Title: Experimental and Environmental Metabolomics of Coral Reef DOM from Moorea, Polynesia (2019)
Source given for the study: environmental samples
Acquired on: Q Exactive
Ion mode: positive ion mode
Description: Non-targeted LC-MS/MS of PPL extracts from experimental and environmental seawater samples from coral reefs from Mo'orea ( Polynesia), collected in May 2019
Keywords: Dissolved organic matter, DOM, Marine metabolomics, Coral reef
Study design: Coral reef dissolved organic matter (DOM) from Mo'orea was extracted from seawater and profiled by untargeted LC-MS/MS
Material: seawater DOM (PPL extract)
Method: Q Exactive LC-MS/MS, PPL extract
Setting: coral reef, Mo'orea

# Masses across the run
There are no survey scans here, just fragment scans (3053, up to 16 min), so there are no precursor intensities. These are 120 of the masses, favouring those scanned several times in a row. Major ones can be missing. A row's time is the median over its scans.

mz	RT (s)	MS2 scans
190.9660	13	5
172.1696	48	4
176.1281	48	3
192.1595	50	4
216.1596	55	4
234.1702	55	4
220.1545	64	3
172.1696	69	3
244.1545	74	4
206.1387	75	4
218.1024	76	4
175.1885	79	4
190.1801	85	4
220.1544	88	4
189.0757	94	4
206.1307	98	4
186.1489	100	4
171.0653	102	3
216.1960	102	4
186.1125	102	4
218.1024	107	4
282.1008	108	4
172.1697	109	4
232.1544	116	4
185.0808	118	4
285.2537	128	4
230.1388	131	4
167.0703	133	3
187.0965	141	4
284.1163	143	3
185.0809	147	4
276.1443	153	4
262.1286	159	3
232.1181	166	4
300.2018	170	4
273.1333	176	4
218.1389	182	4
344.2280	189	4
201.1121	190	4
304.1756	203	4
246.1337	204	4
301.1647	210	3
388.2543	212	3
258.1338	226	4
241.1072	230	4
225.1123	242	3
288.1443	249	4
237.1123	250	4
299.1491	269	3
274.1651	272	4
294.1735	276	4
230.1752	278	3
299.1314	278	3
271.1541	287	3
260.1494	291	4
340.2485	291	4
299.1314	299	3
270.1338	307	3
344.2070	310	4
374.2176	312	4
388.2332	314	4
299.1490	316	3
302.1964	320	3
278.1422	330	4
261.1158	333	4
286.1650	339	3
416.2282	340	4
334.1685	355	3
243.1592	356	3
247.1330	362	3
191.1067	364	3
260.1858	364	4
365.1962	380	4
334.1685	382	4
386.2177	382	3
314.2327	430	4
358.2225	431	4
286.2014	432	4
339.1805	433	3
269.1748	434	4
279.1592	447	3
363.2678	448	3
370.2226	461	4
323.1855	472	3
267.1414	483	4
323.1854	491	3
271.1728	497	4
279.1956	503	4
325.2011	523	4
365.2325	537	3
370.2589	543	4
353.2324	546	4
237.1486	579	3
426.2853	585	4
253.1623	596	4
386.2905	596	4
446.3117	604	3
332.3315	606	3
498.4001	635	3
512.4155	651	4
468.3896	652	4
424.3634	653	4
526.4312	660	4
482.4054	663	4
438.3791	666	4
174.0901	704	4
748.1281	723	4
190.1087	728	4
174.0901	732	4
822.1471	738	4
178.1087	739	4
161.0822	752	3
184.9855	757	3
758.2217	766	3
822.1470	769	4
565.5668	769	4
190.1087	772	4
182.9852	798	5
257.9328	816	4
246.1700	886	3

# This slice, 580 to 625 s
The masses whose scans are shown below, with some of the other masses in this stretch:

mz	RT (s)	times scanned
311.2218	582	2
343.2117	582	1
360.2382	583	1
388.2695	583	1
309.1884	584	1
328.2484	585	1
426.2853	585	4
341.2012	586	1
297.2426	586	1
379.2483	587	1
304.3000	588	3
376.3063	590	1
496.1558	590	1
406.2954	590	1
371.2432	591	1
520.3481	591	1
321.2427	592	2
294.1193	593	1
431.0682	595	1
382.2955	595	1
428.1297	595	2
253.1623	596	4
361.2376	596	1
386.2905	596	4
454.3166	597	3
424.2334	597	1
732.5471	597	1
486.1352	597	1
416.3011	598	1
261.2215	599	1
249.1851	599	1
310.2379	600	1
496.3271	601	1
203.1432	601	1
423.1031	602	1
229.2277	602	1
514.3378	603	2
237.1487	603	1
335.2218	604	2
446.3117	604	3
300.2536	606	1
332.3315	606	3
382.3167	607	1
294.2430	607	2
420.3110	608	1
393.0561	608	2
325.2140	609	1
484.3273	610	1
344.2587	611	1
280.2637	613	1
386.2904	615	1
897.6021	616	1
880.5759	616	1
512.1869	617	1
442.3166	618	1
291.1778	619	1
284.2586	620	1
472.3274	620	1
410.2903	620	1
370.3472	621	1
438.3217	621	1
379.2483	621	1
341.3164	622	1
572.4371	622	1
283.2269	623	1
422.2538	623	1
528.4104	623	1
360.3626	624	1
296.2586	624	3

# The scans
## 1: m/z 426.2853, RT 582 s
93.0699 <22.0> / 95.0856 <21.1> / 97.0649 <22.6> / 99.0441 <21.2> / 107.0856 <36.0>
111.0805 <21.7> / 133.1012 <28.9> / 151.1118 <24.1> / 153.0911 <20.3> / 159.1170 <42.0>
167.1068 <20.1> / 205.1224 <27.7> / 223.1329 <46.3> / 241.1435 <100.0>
Fragment formulas: 241.1435 C13H21O4+, 223.1329 C13H19O3+, 205.1224 C13H17O2+, 159.1170 C12H15+, 151.1118 C10H15O+, 107.0856 C8H11+. C23H40NO6+; most likely C23H36O6 as [M+NH4]+. No structure assigned. (p = 0.93)

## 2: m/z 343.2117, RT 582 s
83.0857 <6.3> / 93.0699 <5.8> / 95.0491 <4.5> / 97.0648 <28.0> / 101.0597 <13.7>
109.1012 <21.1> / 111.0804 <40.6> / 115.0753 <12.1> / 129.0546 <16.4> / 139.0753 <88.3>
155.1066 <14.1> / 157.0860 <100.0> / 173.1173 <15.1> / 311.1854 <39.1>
Composition C18H31O6+; not identified further. (p = 0.99)

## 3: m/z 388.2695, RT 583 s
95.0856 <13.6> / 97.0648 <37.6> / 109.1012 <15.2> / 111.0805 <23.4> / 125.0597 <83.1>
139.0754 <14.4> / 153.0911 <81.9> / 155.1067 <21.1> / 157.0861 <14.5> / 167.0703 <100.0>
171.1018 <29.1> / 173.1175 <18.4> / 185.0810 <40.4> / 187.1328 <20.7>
Tentative composition C20H38NO6+. (p = 0.84)

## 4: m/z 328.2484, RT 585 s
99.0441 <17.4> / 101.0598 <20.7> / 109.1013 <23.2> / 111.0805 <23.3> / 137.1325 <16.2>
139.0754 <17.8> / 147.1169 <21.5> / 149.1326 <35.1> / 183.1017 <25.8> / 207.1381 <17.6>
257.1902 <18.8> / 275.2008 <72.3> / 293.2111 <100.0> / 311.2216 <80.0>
Fragment formulas: 311.2216 C18H31O4+, 293.2111 C18H29O3+. Composition C18H34NO4+; not identified further. (p = 1.00)

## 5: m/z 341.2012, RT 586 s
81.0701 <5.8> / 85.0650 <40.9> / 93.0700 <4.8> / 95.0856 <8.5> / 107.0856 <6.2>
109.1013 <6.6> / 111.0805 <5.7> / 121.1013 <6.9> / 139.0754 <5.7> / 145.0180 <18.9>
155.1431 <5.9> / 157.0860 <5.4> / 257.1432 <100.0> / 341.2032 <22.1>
Low-mass fragments fit 109.1013 C8H13+, 107.0856 C8H11+, 95.0856 C7H11+, 85.0650 C5H9O+, 81.0701 C6H9+.

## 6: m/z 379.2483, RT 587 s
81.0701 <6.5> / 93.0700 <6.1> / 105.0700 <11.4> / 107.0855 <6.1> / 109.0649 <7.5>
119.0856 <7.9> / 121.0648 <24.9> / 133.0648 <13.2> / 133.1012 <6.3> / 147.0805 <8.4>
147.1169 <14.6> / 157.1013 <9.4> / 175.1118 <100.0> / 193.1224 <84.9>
Peaks explained: 193.1224 C12H17O2+, 175.1118 C12H15O+, 147.1169 C11H15+, 133.0648 C9H9O+, 121.0648 C8H9O+, 105.0700 C8H9+. Composition C22H35O5+; not identified further. (p = 1.00)

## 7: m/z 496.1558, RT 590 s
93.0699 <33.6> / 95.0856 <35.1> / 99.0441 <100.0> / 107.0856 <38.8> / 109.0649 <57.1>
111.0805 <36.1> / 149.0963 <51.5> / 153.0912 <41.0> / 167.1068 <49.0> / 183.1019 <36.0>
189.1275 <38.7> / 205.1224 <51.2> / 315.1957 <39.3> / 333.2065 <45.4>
Low-mass fragments fit 167.1068 C10H15O2+, 153.0912 C9H13O2+, 109.0649 C7H9O+, 107.0856 C8H11+, 99.0441 C5H7O2+. Candidate ion formulas, none certain: C17H32NNaO12P+, score 0.08.

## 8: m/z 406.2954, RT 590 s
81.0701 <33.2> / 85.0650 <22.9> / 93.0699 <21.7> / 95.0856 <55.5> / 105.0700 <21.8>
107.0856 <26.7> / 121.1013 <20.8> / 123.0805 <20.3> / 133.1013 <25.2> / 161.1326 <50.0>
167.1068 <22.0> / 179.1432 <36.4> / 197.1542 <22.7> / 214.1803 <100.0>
Composition C24H40NO4+; not identified further. (p = 0.99)

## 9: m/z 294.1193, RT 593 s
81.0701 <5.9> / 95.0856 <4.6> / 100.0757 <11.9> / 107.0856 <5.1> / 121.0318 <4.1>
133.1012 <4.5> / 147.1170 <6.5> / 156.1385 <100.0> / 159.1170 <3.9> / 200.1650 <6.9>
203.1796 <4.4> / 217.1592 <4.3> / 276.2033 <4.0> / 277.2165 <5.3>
Candidate ion formulas, none certain: C12H24NO3S2+, score 0.58. Top candidate: [M+H]+ of C12H23NO3S2. Under C12H24NO3S2+: fragment formulas: 200.1650 C11H22NO2+, 156.1385 C9H18NO+, 147.1170 C11H15+, 100.0757 C5H10NO+.

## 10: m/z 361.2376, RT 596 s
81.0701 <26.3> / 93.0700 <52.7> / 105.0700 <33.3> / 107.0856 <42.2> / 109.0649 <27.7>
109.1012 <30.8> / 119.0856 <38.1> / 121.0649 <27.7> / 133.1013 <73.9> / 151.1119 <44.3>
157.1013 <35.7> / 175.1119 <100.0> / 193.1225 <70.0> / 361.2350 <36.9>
Fragment formulas: 193.1225 C12H17O2+, 175.1119 C12H15O+, 151.1119 C10H15O+, 93.0700 C7H9+. C22H33O4+; most likely C22H32O4 as [M+H]+. No structure assigned. (p = 0.77)

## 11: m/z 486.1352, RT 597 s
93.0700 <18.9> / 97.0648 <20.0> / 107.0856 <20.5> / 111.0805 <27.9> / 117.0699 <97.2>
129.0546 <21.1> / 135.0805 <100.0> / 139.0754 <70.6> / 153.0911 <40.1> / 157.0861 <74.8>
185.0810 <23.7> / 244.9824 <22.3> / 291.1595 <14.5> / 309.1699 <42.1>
Low-mass fragments fit 157.0861 C8H13O3+, 153.0911 C9H13O2+, 139.0754 C8H11O2+, 117.0699 C9H9+, 111.0805 C7H11O+.

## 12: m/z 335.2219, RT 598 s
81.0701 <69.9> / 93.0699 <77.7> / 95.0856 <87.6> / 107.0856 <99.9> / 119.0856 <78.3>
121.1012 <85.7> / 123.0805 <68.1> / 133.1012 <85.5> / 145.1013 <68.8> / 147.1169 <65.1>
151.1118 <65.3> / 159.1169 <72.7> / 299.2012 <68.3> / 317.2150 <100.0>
Precursor loses 2 H2O to 299.2012. Composition C20H31O4+; not identified further. (p = 1.00)

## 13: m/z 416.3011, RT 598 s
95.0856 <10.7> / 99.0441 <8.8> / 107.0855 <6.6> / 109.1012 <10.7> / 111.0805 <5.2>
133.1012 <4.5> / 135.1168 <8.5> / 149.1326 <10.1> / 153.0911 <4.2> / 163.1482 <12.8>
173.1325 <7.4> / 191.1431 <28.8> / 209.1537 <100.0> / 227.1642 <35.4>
Assigned ions: 227.1642 C13H23O3+, 209.1537 C13H21O2+, 191.1431 C13H19O+, 163.1482 C12H19+, 109.1012 C8H13+, 95.0856 C7H11+. C22H42NO6+; most likely C22H38O6 as [M+NH4]+. No structure assigned. (p = 0.90)

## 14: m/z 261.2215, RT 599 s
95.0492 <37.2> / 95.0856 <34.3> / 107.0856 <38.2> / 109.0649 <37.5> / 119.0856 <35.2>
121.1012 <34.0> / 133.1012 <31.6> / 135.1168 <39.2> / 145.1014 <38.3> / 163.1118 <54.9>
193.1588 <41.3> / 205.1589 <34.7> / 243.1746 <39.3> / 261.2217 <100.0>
Composition C18H29O+; not identified further. (p = 1.00).
Possible structures for C18H28O [M+H]+ (probability):
  6,10,14-trimethylpentadeca-3,5,9,13-tetraen-2-one, CC(=O)C=CC=C(C)CCC=C(C)CCC=C(C)C, p=0.06
  CC(=O)C=CC1=C(C)CCC2C(C)(C)CCCC12C, p=0.06
  5-(1-oxopropan-2-yl)isolongifol-5-ene, CC(C=O)C1=C2C(C)(C)C3CCC2(C3)C(C)(C)CC1, p=0.03
  not listed, p=0.85

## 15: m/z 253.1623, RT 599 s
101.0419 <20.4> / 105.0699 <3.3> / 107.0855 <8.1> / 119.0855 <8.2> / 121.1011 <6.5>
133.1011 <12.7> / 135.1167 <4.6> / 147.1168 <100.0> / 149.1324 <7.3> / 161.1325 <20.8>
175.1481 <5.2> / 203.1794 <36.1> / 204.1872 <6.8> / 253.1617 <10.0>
Tentative composition C15H25OS+. (p = 0.75)

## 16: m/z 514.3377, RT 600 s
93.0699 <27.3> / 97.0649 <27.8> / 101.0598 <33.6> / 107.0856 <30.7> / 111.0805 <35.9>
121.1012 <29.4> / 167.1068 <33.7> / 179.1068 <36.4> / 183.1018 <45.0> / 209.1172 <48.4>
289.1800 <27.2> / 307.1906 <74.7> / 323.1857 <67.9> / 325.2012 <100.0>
Fragment formulas: 325.2012 C18H29O5+, 323.1857 C18H27O5+, 307.1906 C18H27O4+, 209.1172 C12H17O3+. C27H48NO8+; most likely C27H44O8 as [M+NH4]+. No structure assigned. (p = 0.96)

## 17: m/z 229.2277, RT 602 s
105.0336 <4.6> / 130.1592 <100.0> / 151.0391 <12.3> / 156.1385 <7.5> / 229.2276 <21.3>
C13H29N2O+; most likely C13H28N2O as [M+H]+. No structure assigned. (p = 0.98).
Possible structures for C13H28N2O [M+H]+ (probability):
  1,1,3-tributylurea, CCCCNC(=O)N(CCCC)CCCC, p=0.22
  not listed, p=0.78

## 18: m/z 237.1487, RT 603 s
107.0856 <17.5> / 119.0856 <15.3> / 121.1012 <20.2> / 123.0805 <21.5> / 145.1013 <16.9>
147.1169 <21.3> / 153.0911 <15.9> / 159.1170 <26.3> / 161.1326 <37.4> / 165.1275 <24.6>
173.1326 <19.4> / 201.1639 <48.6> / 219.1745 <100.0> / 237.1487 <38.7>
Precursor loses CH2O2 + H2O to 173.1326. Fragment formulas: 165.1275 C11H17O+, 161.1326 C12H17+, 159.1170 C12H15+. Composition C14H21O3+; not identified further. (p = 1.00)

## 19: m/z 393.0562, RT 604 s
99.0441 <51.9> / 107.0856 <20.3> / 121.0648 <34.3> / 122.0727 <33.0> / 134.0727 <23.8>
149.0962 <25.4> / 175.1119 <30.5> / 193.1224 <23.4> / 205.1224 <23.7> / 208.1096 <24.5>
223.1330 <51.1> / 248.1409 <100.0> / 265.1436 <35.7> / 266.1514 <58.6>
Low-mass fragments fit 121.0648 C8H9O+, 107.0856 C8H11+, 99.0441 C5H7O2+.

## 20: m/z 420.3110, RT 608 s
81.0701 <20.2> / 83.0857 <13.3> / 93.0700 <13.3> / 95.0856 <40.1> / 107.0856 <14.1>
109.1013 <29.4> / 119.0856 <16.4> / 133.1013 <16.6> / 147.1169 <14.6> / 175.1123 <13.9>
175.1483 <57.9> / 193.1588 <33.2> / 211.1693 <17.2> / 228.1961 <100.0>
Assigned product ions: 228.1961 C13H26NO2+, 175.1483 C13H19+, 95.0856 C7H11+. Composition C25H42NO4+; not identified further. (p = 0.95)

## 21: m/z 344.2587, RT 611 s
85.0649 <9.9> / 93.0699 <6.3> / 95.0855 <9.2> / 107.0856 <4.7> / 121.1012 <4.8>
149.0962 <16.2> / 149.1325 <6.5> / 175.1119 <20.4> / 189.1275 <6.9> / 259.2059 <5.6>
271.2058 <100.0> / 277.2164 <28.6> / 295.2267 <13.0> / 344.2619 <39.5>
Tentative composition C22H34NO2+. (p = 0.80)

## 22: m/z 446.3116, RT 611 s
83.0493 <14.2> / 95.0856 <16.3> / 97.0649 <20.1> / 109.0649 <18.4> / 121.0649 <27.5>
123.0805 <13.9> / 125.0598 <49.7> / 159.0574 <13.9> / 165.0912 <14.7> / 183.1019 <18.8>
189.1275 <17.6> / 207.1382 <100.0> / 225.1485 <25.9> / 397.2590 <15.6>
C23H44NO7+; most likely C23H40O7 as [M+NH4]+. No structure assigned. (p = 0.96)

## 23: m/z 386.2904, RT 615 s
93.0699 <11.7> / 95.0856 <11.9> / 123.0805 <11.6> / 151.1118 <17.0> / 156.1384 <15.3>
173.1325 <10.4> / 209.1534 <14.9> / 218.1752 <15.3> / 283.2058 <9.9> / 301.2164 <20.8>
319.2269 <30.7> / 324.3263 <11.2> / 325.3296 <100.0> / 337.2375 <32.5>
C21H40NO5+; most likely C21H36O5 as [M+NH4]+. No structure assigned. (p = 0.86)

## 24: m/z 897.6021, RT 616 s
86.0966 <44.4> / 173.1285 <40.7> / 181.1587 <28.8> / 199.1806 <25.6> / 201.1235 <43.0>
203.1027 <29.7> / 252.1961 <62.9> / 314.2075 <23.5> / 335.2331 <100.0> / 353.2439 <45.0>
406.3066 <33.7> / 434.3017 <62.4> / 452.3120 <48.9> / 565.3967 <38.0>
Low-mass fragments fit 173.1285 C8H17N2O2+, 86.0966 C5H12N+. Possible markers: 86.0966 (leucine or isoleucine immonium).

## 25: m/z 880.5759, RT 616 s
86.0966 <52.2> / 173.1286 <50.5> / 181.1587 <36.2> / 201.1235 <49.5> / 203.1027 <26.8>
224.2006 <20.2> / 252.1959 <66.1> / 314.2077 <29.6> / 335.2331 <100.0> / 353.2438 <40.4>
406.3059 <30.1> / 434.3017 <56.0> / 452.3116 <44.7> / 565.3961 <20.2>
Low-mass fragments fit 173.1286 C8H17N2O2+, 86.0966 C5H12N+. Possible markers: 86.0966 (leucine or isoleucine immonium).

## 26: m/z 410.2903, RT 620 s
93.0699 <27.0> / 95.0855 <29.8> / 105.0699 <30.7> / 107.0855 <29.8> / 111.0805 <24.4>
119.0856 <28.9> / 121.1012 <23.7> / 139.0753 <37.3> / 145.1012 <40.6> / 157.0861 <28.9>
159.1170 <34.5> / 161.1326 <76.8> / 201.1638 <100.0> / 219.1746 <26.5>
Assigned ions: 201.1638 C15H21+, 161.1326 C12H17+, 145.1012 C11H13+, 139.0753 C8H11O2+. C23H40NO5+; most likely C23H36O5 as [M+NH4]+. No structure assigned. (p = 0.95)

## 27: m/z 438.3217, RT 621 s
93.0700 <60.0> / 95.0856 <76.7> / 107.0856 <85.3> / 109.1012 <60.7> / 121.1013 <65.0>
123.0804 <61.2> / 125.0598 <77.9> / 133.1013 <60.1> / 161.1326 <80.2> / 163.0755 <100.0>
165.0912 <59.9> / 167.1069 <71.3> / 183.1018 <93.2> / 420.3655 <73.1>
Tentative composition C25H44NO5+. (p = 0.69)

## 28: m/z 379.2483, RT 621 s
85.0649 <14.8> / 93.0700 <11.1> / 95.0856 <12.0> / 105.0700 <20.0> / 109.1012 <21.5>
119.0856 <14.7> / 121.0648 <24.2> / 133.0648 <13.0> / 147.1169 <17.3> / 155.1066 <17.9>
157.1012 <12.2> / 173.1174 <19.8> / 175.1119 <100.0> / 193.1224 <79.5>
Assigned product ions: 193.1224 C12H17O2+, 175.1119 C12H15O+, 121.0648 C8H9O+, 109.1012 C8H13+. Composition C22H35O5+; not identified further. (p = 1.00)

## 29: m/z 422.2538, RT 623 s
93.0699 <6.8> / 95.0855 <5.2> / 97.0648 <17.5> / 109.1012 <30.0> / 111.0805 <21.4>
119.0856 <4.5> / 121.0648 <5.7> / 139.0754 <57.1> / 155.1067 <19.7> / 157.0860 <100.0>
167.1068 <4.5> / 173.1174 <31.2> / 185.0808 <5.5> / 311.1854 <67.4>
Composition C23H36NO6+; not identified further. (p = 0.97)

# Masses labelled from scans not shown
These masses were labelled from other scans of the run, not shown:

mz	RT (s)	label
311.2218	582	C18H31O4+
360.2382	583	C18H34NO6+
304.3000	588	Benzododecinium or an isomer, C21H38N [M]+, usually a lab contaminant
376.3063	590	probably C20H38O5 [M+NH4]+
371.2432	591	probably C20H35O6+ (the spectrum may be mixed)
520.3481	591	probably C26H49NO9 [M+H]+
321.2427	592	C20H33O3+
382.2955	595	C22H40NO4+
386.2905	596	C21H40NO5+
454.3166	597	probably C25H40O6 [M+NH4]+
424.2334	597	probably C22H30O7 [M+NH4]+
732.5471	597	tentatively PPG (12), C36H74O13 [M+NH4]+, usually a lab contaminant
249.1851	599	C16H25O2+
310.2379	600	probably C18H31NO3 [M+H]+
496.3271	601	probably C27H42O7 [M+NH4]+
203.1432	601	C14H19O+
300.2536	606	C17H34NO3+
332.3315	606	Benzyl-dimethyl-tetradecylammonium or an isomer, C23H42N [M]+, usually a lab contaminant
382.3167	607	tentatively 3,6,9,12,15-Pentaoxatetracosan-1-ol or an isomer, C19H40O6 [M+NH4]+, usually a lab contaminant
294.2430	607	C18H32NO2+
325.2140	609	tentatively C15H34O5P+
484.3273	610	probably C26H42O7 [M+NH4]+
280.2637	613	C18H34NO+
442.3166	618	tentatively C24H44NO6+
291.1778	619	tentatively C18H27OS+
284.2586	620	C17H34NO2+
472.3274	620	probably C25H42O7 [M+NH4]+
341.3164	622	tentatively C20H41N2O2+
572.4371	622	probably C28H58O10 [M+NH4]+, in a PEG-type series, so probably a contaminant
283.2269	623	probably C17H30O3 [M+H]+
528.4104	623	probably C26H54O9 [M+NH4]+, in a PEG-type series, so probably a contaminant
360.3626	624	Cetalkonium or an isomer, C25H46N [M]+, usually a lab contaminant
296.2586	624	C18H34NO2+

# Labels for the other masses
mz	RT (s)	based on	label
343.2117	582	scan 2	C18H31O6+
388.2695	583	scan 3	tentatively C20H38NO6+
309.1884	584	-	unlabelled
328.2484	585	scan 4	C18H34NO4+
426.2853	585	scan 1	probably C23H36O6 [M+NH4]+
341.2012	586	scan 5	unlabelled
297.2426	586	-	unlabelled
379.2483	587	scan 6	C22H35O5+
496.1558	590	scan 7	unlabelled
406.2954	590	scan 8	C24H40NO4+
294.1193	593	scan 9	unlabelled
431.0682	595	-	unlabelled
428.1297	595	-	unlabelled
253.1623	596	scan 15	tentatively C15H25OS+
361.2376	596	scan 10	probably C22H32O4 [M+H]+
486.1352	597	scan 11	unlabelled
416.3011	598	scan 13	probably C22H38O6 [M+NH4]+
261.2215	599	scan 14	C18H29O+
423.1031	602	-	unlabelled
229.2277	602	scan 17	probably C13H28N2O [M+H]+
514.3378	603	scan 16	probably C27H44O8 [M+NH4]+
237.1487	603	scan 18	C14H21O3+
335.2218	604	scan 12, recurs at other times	C20H31O4+ (perhaps background, or a peak's tail)
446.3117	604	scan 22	probably C23H40O7 [M+NH4]+
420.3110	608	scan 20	C25H42NO4+
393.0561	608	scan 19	unlabelled
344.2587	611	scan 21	tentatively C22H34NO2+
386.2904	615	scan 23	probably C21H36O5 [M+NH4]+
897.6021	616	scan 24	unlabelled
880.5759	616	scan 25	unlabelled
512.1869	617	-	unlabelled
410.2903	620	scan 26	probably C23H36O5 [M+NH4]+
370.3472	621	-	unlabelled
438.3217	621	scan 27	tentatively C25H44NO5+
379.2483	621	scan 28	C22H35O5+
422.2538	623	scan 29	C23H36NO6+